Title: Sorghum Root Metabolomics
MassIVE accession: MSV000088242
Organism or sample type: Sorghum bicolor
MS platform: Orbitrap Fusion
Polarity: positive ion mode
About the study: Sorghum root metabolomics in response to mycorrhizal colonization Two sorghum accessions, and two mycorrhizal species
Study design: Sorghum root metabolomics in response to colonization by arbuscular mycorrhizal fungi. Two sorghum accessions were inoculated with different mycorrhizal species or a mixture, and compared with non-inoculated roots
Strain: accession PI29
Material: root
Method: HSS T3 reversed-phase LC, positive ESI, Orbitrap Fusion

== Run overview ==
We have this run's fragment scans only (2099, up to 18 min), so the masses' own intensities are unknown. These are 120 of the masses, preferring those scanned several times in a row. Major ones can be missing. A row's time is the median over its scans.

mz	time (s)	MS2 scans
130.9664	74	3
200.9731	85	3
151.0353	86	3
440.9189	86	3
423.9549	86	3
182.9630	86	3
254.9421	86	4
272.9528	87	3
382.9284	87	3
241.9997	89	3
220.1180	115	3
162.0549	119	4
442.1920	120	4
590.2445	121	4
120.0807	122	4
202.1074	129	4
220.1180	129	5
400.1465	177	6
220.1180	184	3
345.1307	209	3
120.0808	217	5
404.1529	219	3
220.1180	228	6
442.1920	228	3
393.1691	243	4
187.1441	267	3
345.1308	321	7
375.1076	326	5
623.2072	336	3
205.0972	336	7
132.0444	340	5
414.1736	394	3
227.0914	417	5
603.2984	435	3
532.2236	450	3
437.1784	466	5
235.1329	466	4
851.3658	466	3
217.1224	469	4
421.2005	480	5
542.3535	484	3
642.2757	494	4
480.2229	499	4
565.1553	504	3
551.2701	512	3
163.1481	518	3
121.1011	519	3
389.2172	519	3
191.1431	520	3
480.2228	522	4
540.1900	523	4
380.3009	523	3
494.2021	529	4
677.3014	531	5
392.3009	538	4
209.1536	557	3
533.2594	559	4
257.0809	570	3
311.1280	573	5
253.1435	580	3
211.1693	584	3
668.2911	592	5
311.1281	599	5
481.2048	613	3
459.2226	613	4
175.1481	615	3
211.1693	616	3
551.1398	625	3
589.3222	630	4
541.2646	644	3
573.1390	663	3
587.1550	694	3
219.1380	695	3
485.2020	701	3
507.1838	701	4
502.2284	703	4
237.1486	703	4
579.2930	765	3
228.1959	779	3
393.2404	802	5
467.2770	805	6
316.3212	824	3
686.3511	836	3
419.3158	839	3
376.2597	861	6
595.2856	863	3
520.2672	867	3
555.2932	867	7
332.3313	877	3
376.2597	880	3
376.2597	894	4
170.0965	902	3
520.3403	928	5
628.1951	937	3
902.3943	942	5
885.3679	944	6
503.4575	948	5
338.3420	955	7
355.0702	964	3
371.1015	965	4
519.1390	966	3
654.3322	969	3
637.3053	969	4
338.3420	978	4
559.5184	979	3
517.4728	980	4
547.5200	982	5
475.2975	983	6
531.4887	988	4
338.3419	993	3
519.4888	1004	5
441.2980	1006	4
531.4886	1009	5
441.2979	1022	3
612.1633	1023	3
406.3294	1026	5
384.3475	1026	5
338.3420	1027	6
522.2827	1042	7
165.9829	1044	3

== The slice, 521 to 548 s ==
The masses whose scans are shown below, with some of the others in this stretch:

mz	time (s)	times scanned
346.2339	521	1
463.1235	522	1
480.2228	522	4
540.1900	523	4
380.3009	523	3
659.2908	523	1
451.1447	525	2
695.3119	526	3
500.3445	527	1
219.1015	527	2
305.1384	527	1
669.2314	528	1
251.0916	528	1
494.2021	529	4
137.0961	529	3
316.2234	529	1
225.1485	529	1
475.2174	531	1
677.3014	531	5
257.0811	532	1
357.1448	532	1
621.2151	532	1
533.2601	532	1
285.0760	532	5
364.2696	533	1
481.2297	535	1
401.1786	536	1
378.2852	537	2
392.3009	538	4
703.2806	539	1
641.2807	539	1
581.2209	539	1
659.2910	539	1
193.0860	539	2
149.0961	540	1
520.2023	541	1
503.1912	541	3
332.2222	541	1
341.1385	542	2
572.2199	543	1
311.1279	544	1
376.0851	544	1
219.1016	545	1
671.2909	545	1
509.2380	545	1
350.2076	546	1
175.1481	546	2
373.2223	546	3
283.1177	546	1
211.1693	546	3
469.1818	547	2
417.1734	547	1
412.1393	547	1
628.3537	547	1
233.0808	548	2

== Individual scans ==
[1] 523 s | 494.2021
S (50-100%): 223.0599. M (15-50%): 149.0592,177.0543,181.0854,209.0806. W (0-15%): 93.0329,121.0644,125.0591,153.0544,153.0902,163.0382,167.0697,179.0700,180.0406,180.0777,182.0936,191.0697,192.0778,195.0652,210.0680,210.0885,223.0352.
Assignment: Likely formula C24H28O10 ([M+NH4]+, ion C24H32NO10+).
Peak formulas, by exact mass: 223.0599 = C11H11O5+; 210.0885 = C11H14O4+•; 209.0806 = C11H13O4+; 195.0652 = C10H11O4+; 192.0778 = C11H12O3+•; 191.0697 = C11H11O3+; 181.0854 = C10H13O3+; 177.0543 = C10H9O3+; 167.0697 = C9H11O3+; 163.0382 = C9H7O3+; 153.0902 = C9H13O2+; 149.0592 = C9H9O2+; 121.0644 = C8H9O+
Chance of each structure for C24H28O10 [M+NH4]+: COc1cc(C(=O)C(COC(C)=O)Oc2c(OC)cc(C)cc2OC)cc(OC)c1OC(C)=O 0.08; COc1cc(C(OC(C)=O)C(C)Oc2c(OC)cc(C=CC(=O)O)cc2OC)cc(OC)c1O (in silico) 0.04; none of these 0.88

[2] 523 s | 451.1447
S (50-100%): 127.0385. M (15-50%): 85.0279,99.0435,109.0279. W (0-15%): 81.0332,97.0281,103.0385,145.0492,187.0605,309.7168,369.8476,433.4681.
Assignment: The ion is C18H27O13+.
Peak formulas, by exact mass: 145.0492 = C6H9O4+; 127.0385 = C6H7O3+; 109.0279 = C6H5O2+; 103.0385 = C4H7O3+; 99.0435 = C5H7O2+; 97.0281 = C5H5O2+; 85.0279 = C4H5O2+; 81.0332 = C5H5O+

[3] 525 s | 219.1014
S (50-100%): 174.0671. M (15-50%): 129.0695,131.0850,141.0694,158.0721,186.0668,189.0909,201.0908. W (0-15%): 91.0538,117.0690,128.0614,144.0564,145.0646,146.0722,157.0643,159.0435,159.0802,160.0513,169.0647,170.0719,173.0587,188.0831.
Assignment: The ion is C13H15O3+.
Peak formulas, by exact mass: 201.0908 = C13H13O2+ (loss of H2O); 189.0909 = C12H13O2+ (loss of CH2O); 186.0668 = C12H10O2+•; 174.0671 = C11H10O2+•; 173.0587 = C11H9O2+ (loss of C2H6O); 169.0647 = C12H9O+; 159.0802 = C11H11O+ (loss of C2H4O2); 159.0435 = C10H7O2+ (loss of C3H8O); 158.0721 = C11H10O+•; 157.0643 = C11H9O+ (loss of C2H6O2); 145.0646 = C10H9O+ (loss of C3H6O2); 141.0694 = C11H9+ (loss of C2H6O3); 131.0850 = C10H11+ (loss of C3H4O3); 129.0695 = C10H9+ (loss of C3H6O3); 117.0690 = C9H9+ (loss of C4H6O3); 91.0538 = C7H7+ (loss of C6H8O3)

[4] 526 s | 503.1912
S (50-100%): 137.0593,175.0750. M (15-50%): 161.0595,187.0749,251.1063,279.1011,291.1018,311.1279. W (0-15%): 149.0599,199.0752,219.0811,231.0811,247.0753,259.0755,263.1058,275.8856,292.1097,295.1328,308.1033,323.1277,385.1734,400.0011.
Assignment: The ion is C26H31O10+.
Peak formulas, by exact mass: 295.1328 = C19H19O3+; 279.1011 = C18H15O3+; 263.1058 = C18H15O2+; 251.1063 = C17H15O2+; 247.0753 = C17H11O2+; 199.0752 = C13H11O2+; 187.0749 = C12H11O2+; 175.0750 = C11H11O2+; 161.0595 = C10H9O2+; 149.0599 = C9H9O2+; 137.0593 = C8H9O2+

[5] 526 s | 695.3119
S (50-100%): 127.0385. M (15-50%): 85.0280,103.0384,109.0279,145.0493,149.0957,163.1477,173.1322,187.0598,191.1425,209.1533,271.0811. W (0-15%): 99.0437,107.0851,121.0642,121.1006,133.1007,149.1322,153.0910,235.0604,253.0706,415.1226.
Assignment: Likely formula C31H50O17 ([M+H]+, ion C31H51O17+).
Peak formulas, by exact mass: 415.1226 = C18H23O11+; 271.0811 = C12H15O7+; 253.0706 = C12H13O6+; 209.1533 = C13H21O2+; 191.1425 = C13H19O+; 187.0598 = C8H11O5+; 173.1322 = C13H17+; 163.1477 = C12H19+; 153.0910 = C9H13O2+; 149.1322 = C11H17+; 149.0957 = C10H13O+; 145.0493 = C6H9O4+; 133.1007 = C10H13+; 127.0385 = C6H7O3+; 121.1006 = C9H13+; 121.0642 = C8H9O+; 109.0279 = C6H5O2+; 107.0851 = C8H11+; 103.0384 = C4H7O3+; 99.0437 = C5H7O2+; 85.0280 = C4H5O2+

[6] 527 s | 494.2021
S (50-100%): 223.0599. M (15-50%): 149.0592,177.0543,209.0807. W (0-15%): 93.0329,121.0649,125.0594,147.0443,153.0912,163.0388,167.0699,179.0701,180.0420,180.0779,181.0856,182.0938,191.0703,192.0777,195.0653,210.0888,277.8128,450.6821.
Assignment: Likely formula C24H28O10 ([M+NH4]+, ion C24H32NO10+).
Peak formulas, by exact mass: 223.0599 = C11H11O5+; 209.0807 = C11H13O4+; 195.0653 = C10H11O4+; 192.0777 = C11H12O3+•; 191.0703 = C11H11O3+; 181.0856 = C10H13O3+; 177.0543 = C10H9O3+; 167.0699 = C9H11O3+; 163.0388 = C9H7O3+; 153.0912 = C9H13O2+; 149.0592 = C9H9O2+; 147.0443 = C9H7O2+; 121.0649 = C8H9O+
Chance of each structure for C24H28O10 [M+NH4]+: COc1cc(C(=O)C(COC(C)=O)Oc2c(OC)cc(C)cc2OC)cc(OC)c1OC(C)=O 0.08; COc1cc(C(OC(C)=O)C(C)Oc2c(OC)cc(C=CC(=O)O)cc2OC)cc(OC)c1O (in silico) 0.04; none of these 0.88

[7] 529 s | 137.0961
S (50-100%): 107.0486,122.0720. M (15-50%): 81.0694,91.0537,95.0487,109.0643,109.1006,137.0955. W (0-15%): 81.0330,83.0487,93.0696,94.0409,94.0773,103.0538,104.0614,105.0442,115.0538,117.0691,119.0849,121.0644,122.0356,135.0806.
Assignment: The ion is C9H13O+. Possibly formed in the source.
Peak formulas, by exact mass: 137.0955 = precursor; 122.0720 = C8H10O+•; 121.0644 = C8H9O+ (loss of CH4); 119.0849 = C9H11+ (loss of H2O); 109.1006 = C8H13+ (loss of CO); 109.0643 = C7H9O+ (loss of C2H4); 107.0486 = C7H7O+ (loss of C2H6); 95.0487 = C6H7O+ (loss of C3H6); 94.0409 = C6H6O+•; 93.0696 = C7H9+ (loss of C2H4O); 91.0537 = C7H7+ (loss of C2H6O); 81.0694 = C6H9+ (loss of C3H4O)

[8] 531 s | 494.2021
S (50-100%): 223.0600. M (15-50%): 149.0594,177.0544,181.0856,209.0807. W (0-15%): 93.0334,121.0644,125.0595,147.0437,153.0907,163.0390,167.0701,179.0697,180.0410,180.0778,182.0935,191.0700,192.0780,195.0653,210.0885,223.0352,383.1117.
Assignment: Likely formula C24H28O10 ([M+NH4]+, ion C24H32NO10+).
Peak formulas, by exact mass: 223.0600 = C11H11O5+; 210.0885 = C11H14O4+•; 209.0807 = C11H13O4+; 195.0653 = C10H11O4+; 192.0780 = C11H12O3+•; 191.0700 = C11H11O3+; 182.0935 = C10H14O3+•; 181.0856 = C10H13O3+; 177.0544 = C10H9O3+; 167.0701 = C9H11O3+; 163.0390 = C9H7O3+; 153.0907 = C9H13O2+; 149.0594 = C9H9O2+; 147.0437 = C9H7O2+; 121.0644 = C8H9O+
Chance of each structure for C24H28O10 [M+NH4]+: COc1cc(C(=O)C(COC(C)=O)Oc2c(OC)cc(C)cc2OC)cc(OC)c1OC(C)=O 0.08; COc1cc(C(OC(C)=O)C(C)Oc2c(OC)cc(C=CC(=O)O)cc2OC)cc(OC)c1O (in silico) 0.04; none of these 0.88

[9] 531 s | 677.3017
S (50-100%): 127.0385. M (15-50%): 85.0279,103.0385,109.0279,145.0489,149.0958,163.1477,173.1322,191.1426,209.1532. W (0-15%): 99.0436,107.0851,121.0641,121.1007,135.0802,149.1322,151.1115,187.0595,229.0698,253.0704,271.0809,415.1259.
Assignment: Elutes with scan 5, and the two masses fit one molecule, C31H50O17, as [M+H]+ there and [M+H-H2O]+ here. The ion is then C31H49O16+.
Peak formulas, by exact mass: 271.0809 = C12H15O7+; 253.0704 = C12H13O6+; 229.0698 = C10H13O6+; 209.1532 = C13H21O2+; 191.1426 = C13H19O+; 187.0595 = C8H11O5+; 173.1322 = C13H17+; 163.1477 = C12H19+; 151.1115 = C10H15O+; 149.1322 = C11H17+; 149.0958 = C10H13O+; 145.0489 = C6H9O4+; 135.0802 = C9H11O+; 127.0385 = C6H7O3+; 121.1007 = C9H13+; 121.0641 = C8H9O+; 109.0279 = C6H5O2+; 107.0851 = C8H11+; 103.0385 = C4H7O3+; 99.0436 = C5H7O2+; 85.0279 = C4H5O2+

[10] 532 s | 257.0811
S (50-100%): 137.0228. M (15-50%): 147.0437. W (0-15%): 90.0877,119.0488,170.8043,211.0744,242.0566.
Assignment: Likely isoliquiritigenin, O=C(C=Cc1ccc(O)cc1)c1ccc(O)cc1O or a close isomer (C15H12O4, [M+H]+).
Peak formulas, by exact mass: 211.0744 = C14H11O2+ (loss of CH2O2); 147.0437 = C9H7O2+ (loss of C6H6O2); 137.0228 = C7H5O3+ (loss of C8H8O); 119.0488 = C8H7O+ (loss of C7H6O3)
Chance of each structure for C15H12O4 [M+H]+: isoliquiritigenin, O=C(C=Cc1ccc(O)cc1)c1ccc(O)cc1O 0.21; Liquiritigenin, O=C1CC(c2ccc(O)cc2)Oc2cc(O)ccc21 0.12; none of these 0.67

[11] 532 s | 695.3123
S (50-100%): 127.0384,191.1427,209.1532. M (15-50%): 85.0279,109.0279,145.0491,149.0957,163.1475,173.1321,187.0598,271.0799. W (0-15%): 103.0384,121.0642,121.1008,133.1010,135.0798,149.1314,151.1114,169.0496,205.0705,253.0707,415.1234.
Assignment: Likely formula C31H50O17 ([M+H]+, ion C31H51O17+).
Peak formulas, by exact mass: 271.0799 = C12H15O7+; 253.0707 = C12H13O6+; 209.1532 = C13H21O2+; 205.0705 = C8H13O6+; 191.1427 = C13H19O+; 187.0598 = C8H11O5+; 173.1321 = C13H17+; 169.0496 = C8H9O4+; 163.1475 = C12H19+; 151.1114 = C10H15O+; 149.1314 = C11H17+; 149.0957 = C10H13O+; 145.0491 = C6H9O4+; 135.0798 = C9H11O+; 133.1010 = C10H13+; 127.0384 = C6H7O3+; 121.1008 = C9H13+; 121.0642 = C8H9O+; 109.0279 = C6H5O2+; 103.0384 = C4H7O3+; 85.0279 = C4H5O2+

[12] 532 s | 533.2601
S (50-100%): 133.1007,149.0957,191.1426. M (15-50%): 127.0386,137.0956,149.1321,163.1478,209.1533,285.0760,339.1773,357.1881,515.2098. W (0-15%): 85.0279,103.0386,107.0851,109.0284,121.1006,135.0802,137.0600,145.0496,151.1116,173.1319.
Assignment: Likely formula C25H40O12 ([M+H]+, ion C25H41O12+).
Peak formulas, by exact mass: 209.1533 = C13H21O2+; 191.1426 = C13H19O+; 173.1319 = C13H17+; 163.1478 = C12H19+; 151.1116 = C10H15O+; 149.1321 = C11H17+; 149.0957 = C10H13O+; 145.0496 = C6H9O4+; 137.0956 = C9H13O+; 137.0600 = C8H9O2+; 135.0802 = C9H11O+; 133.1007 = C10H13+; 127.0386 = C6H7O3+; 121.1006 = C9H13+; 109.0284 = C6H5O2+; 107.0851 = C8H11+; 103.0386 = C4H7O3+; 85.0279 = C4H5O2+
Chance of each structure for C25H40O12 [M+H]+: CC1=CC(=O)CC(C)(C)C1C=CC(C)OC1OC(CO)C(O)C(O)C1OC1OC(CO)C(O)C(O)C1O 0.12; CC1=CC(=O)CC(C)(C)C1C=CC(C)OC1OC(COC2OC(CO)C(O)C(O)C2O)C(O)C(O)C1O 0.11; none of these 0.77

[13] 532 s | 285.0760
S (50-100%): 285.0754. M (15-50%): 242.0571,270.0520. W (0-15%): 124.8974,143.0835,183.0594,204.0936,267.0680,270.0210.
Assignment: The ion is C16H13O5+. Possibly formed in the source.
Peak formulas, by exact mass: 285.0754 = precursor; 270.0520 = C15H10O5+•; 242.0571 = C14H10O4+•

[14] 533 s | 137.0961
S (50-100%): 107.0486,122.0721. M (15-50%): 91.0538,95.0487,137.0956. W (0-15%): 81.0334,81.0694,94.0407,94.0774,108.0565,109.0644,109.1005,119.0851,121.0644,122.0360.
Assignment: The ion is C9H13O+. Possibly formed in the source.
Peak formulas, by exact mass: 137.0956 = precursor; 122.0721 = C8H10O+•; 121.0644 = C8H9O+ (loss of CH4); 119.0851 = C9H11+ (loss of H2O); 109.1005 = C8H13+ (loss of CO); 109.0644 = C7H9O+ (loss of C2H4); 107.0486 = C7H7O+ (loss of C2H6); 95.0487 = C6H7O+ (loss of C3H6); 94.0407 = C6H6O+•; 91.0538 = C7H7+ (loss of C2H6O); 81.0694 = C6H9+ (loss of C3H4O)

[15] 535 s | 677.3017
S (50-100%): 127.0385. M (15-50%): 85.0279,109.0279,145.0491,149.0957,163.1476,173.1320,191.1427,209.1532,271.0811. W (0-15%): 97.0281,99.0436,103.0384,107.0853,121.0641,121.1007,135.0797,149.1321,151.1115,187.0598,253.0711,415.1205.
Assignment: Appears at about the same time as scan 5, and the two masses fit one molecule, C31H50O17, as [M+H]+ there and [M+H-H2O]+ here. So this ion is probably C31H49O16+.
Peak formulas, by exact mass: 271.0811 = C12H15O7+; 209.1532 = C13H21O2+; 191.1427 = C13H19O+; 187.0598 = C8H11O5+; 173.1320 = C13H17+; 163.1476 = C12H19+; 151.1115 = C10H15O+; 149.1321 = C11H17+; 149.0957 = C10H13O+; 145.0491 = C6H9O4+; 135.0797 = C9H11O+; 127.0385 = C6H7O3+; 121.1007 = C9H13+; 121.0641 = C8H9O+; 109.0279 = C6H5O2+; 107.0853 = C8H11+; 103.0384 = C4H7O3+; 99.0436 = C5H7O2+; 97.0281 = C5H5O2+; 85.0279 = C4H5O2+

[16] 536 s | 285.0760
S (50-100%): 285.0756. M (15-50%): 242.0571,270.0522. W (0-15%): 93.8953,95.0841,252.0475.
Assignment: The ion is C16H13O5+. Possibly formed in the source.
Peak formulas, by exact mass: 285.0756 = precursor; 270.0522 = C15H10O5+•; 242.0571 = C14H10O4+•

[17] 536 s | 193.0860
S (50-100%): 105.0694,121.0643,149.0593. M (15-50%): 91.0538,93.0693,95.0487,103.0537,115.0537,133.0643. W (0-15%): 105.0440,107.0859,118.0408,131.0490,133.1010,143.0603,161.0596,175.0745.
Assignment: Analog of 3-phenyllactic acid (O=C(O)C(O)Cc1ccccc1); mass difference +26.0157, +C2H2. (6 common, 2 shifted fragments) Formula C11H12O3, [M+H]+. The link is tentative.
Peak formulas, by exact mass: 175.0745 = C11H11O2+ (loss of H2O); 149.0593 = C9H9O2+ (loss of C2H4O); 133.0643 = C9H9O+ (loss of C2H4O2); 131.0490 = C9H7O+ (loss of C2H6O2); 121.0643 = C8H9O+ (loss of C3H4O2); 105.0694 = C8H9+ (loss of C3H4O3); 103.0537 = C8H7+ (loss of C3H6O3); 93.0693 = C7H9+ (loss of C4H4O3); 91.0538 = C7H7+ (loss of C4H6O3)

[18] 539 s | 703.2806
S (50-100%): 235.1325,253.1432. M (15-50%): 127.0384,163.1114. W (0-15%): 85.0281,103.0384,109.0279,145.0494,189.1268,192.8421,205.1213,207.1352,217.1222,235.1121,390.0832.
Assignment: Fragments with one fitting formula: 163.1114 C11H15O+, 145.0494 C6H9O4+, 127.0384 C6H7O3+, 103.0384 C4H7O3+. Formula: undetermined. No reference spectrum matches.

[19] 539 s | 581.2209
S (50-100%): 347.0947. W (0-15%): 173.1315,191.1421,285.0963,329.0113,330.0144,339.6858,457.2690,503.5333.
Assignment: Best ion formula, uncertain: C26H38NaO13+.

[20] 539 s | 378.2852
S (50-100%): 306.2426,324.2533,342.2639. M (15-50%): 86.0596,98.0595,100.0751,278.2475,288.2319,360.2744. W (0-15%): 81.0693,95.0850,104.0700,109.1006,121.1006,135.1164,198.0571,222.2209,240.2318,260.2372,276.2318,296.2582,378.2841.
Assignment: Likely formula C19H39NO6 ([M+H]+, ion C19H40NO6+).
Peak formulas, by exact mass: 378.2841 = precursor; 306.2426 = C19H32NO2+; 296.2582 = C18H34NO2+; 288.2319 = C19H30NO+; 278.2475 = C18H32NO+; 276.2318 = C18H30NO+; 260.2372 = C18H30N+; 240.2318 = C15H30NO+ (loss of C4H10O5); 135.1164 = C10H15+; 121.1006 = C9H13+; 109.1006 = C8H13+; 104.0700 = C4H10NO2+; 100.0751 = C5H10NO+; 98.0595 = C5H8NO+; 95.0850 = C7H11+; 86.0596 = C4H8NO+; 81.0693 = C6H9+
Chance of each structure for C19H39NO6 [M+H]+: OCCCCC(O)CCCCCCCCC(O)C1NC(CO)C(O)C1O (in silico) 0.06; OCCCC(O)CCCCCCCCCC(O)C1NC(CO)C(O)C1O (in silico) 0.04; none of these 0.90

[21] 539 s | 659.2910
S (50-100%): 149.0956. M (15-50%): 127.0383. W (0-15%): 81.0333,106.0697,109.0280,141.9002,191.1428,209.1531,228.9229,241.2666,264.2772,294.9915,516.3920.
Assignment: The ion is C31H47O15+. This ion alone may not settle the call.
Peak formulas, by exact mass: 294.9915 = C8H7O12+; 209.1531 = C13H21O2+; 191.1428 = C13H19O+; 149.0956 = C10H13O+; 127.0383 = C6H7O3+; 109.0280 = C6H5O2+; 81.0333 = C5H5O+

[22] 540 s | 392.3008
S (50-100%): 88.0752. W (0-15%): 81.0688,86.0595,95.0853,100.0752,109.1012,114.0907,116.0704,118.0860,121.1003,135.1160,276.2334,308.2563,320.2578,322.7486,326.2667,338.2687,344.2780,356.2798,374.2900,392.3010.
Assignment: Likely formula C20H41NO6 ([M+H]+, ion C20H42NO6+).
Peak formulas, by exact mass: 392.3010 = precursor; 338.2687 = C20H36NO3+ (loss of 3 H2O); 100.0752 = C5H10NO+; 88.0752 = C4H10NO+; 86.0595 = C4H8NO+

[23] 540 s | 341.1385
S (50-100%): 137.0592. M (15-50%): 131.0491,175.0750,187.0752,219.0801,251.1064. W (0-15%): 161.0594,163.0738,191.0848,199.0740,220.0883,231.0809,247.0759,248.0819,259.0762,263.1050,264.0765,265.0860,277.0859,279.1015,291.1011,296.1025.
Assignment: The ion is C20H21O5+.
Peak formulas, by exact mass: 291.1011 = C19H15O3+; 279.1015 = C18H15O3+ (loss of C2H6O2); 277.0859 = C18H13O3+; 263.1050 = C18H15O2+ (loss of C2H6O3); 251.1064 = C17H15O2+ (loss of C3H6O3); 219.0801 = C16H11O+ (loss of C4H10O4); 199.0740 = C13H11O2+ (loss of C7H10O3); 191.0848 = C15H11+ (loss of C5H10O5); 187.0752 = C12H11O2+ (loss of C8H10O3); 175.0750 = C11H11O2+ (loss of C9H10O3); 163.0738 = C10H11O2+ (loss of C10H10O3); 161.0594 = C10H9O2+ (loss of C10H12O3); 137.0592 = C8H9O2+; 131.0491 = C9H7O+

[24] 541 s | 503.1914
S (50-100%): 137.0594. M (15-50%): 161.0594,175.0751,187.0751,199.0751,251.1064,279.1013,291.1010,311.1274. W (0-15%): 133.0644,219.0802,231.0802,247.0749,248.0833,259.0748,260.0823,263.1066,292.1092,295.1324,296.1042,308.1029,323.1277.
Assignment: Level 2: Dehydrodiconiferyl alcohol 4-O-beta-D-glucopyranoside | C26H32O11 | [M+H-H2O]+ | COc1cc(C2Oc3c(OC)cc(C=CCO)cc3C2CO)ccc1OC1OC(CO)C(O)C(O)C1O No standard was run, so an isomer is possible.
Peak formulas, by exact mass: 311.1274 = C19H19O4+ (loss of C7H12O6); 295.1324 = C19H19O3+; 291.1010 = C19H15O3+; 279.1013 = C18H15O3+; 263.1066 = C18H15O2+; 259.0748 = C18H11O2+; 251.1064 = C17H15O2+; 247.0749 = C17H11O2+; 231.0802 = C17H11O+; 219.0802 = C16H11O+; 199.0751 = C13H11O2+; 187.0751 = C12H11O2+; 175.0751 = C11H11O2+; 161.0594 = C10H9O2+; 137.0594 = C8H9O2+; 133.0644 = C9H9O+

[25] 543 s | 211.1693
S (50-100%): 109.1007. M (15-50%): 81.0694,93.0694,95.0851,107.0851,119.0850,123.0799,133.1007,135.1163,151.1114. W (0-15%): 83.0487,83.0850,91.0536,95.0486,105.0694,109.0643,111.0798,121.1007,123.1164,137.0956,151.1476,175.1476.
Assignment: The ion is C13H23O2+.
Peak formulas, by exact mass: 175.1476 = C13H19+ (loss of 2 H2O); 151.1476 = C11H19+ (loss of C2H4O2); 151.1114 = C10H15O+ (loss of C3H8O); 137.0956 = C9H13O+ (loss of C4H10O); 135.1163 = C10H15+ (loss of C3H8O2); 133.1007 = C10H13+; 123.1164 = C9H15+ (loss of C4H8O2); 123.0799 = C8H11O+ (loss of C5H12O); 121.1007 = C9H13+ (loss of C4H10O2); 111.0798 = C7H11O+ (loss of C6H12O); 109.1007 = C8H13+ (loss of C5H10O2); 109.0643 = C7H9O+ (loss of C6H14O); 107.0851 = C8H11+ (loss of C5H12O2); 105.0694 = C8H9+; 95.0851 = C7H11+ (loss of C6H12O2); 95.0486 = C6H7O+ (loss of C7H16O); 93.0694 = C7H9+ (loss of C6H14O2); 91.0536 = C7H7+; 83.0850 = C6H11+ (loss of C7H12O2); 83.0487 = C5H7O+ (loss of C8H16O); 81.0694 = C6H9+ (loss of C7H14O2)

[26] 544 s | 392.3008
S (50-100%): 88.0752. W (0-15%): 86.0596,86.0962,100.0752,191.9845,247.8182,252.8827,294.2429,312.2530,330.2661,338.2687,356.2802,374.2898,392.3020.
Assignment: Likely formula C20H41NO6 ([M+H]+, ion C20H42NO6+).
Peak formulas, by exact mass: 392.3020 = precursor; 374.2898 = C20H40NO5+ (loss of H2O); 338.2687 = C20H36NO3+ (loss of 3 H2O); 312.2530 = C18H34NO3+; 100.0752 = C5H10NO+; 88.0752 = C4H10NO+; 86.0962 = C5H12N+; 86.0596 = C4H8NO+

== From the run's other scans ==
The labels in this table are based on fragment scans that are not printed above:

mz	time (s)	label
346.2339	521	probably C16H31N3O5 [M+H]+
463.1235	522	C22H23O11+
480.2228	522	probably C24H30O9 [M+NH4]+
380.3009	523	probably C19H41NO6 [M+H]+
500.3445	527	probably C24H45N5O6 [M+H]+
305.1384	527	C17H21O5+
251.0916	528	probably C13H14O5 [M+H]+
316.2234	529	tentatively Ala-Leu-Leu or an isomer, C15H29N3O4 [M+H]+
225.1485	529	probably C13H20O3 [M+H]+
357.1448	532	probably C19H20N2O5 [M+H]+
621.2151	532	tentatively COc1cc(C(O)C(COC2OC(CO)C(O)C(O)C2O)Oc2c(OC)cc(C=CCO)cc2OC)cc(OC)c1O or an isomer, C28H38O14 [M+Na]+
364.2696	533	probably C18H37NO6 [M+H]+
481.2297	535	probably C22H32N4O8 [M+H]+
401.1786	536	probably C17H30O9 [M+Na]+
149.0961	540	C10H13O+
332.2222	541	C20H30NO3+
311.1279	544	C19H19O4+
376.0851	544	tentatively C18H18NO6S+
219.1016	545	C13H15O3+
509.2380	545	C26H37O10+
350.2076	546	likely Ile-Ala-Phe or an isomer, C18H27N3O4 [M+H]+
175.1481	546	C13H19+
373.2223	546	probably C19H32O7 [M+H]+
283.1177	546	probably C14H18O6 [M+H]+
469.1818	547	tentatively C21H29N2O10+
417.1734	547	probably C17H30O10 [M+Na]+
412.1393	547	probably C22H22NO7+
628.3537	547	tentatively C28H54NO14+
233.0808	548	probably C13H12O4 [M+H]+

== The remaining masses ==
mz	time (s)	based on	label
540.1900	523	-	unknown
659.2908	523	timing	probably [M+H-2H2O]+ of the molecule that gives 695.3119 (C31H50O17)
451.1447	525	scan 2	C18H27O13+
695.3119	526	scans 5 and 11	probably C31H50O17 [M+H]+
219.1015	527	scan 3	C13H15O3+
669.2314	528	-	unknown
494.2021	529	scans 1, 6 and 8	probably C24H28O10 [M+NH4]+
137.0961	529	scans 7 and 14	C9H13O+
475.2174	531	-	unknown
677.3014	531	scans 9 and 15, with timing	probably [M+H-H2O]+ of the molecule that gives 695.3119 (C31H50O17)
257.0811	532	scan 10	likely isoliquiritigenin or an isomer, C15H12O4 [M+H]+
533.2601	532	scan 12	probably C25H40O12 [M+H]+
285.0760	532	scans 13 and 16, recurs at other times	C16H13O5+ (perhaps background, or a peak's tail)
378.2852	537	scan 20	probably C19H39NO6 [M+H]+
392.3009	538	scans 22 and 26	probably C20H41NO6 [M+H]+
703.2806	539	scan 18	unknown
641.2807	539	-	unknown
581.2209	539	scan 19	tentatively C26H38NaO13+
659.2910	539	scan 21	probably C31H47O15+
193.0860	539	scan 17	probably C11H12O3 [M+H]+
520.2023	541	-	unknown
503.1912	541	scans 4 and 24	putatively Dehydrodiconiferyl alcohol 4-O-beta-D-glucopyranoside or an isomer, C26H32O11 [M+H-H2O]+
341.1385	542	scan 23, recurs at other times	C20H21O5+ (perhaps background, or a peak's tail)
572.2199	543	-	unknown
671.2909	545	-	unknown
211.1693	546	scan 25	C13H23O2+

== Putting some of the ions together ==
- At 526 s, 3 masses probably come from one molecule, C31H50O17: 695.3119 [M+H]+, 677.3014 [M+H-H2O]+ and 659.2908 [M+H-2H2O]+.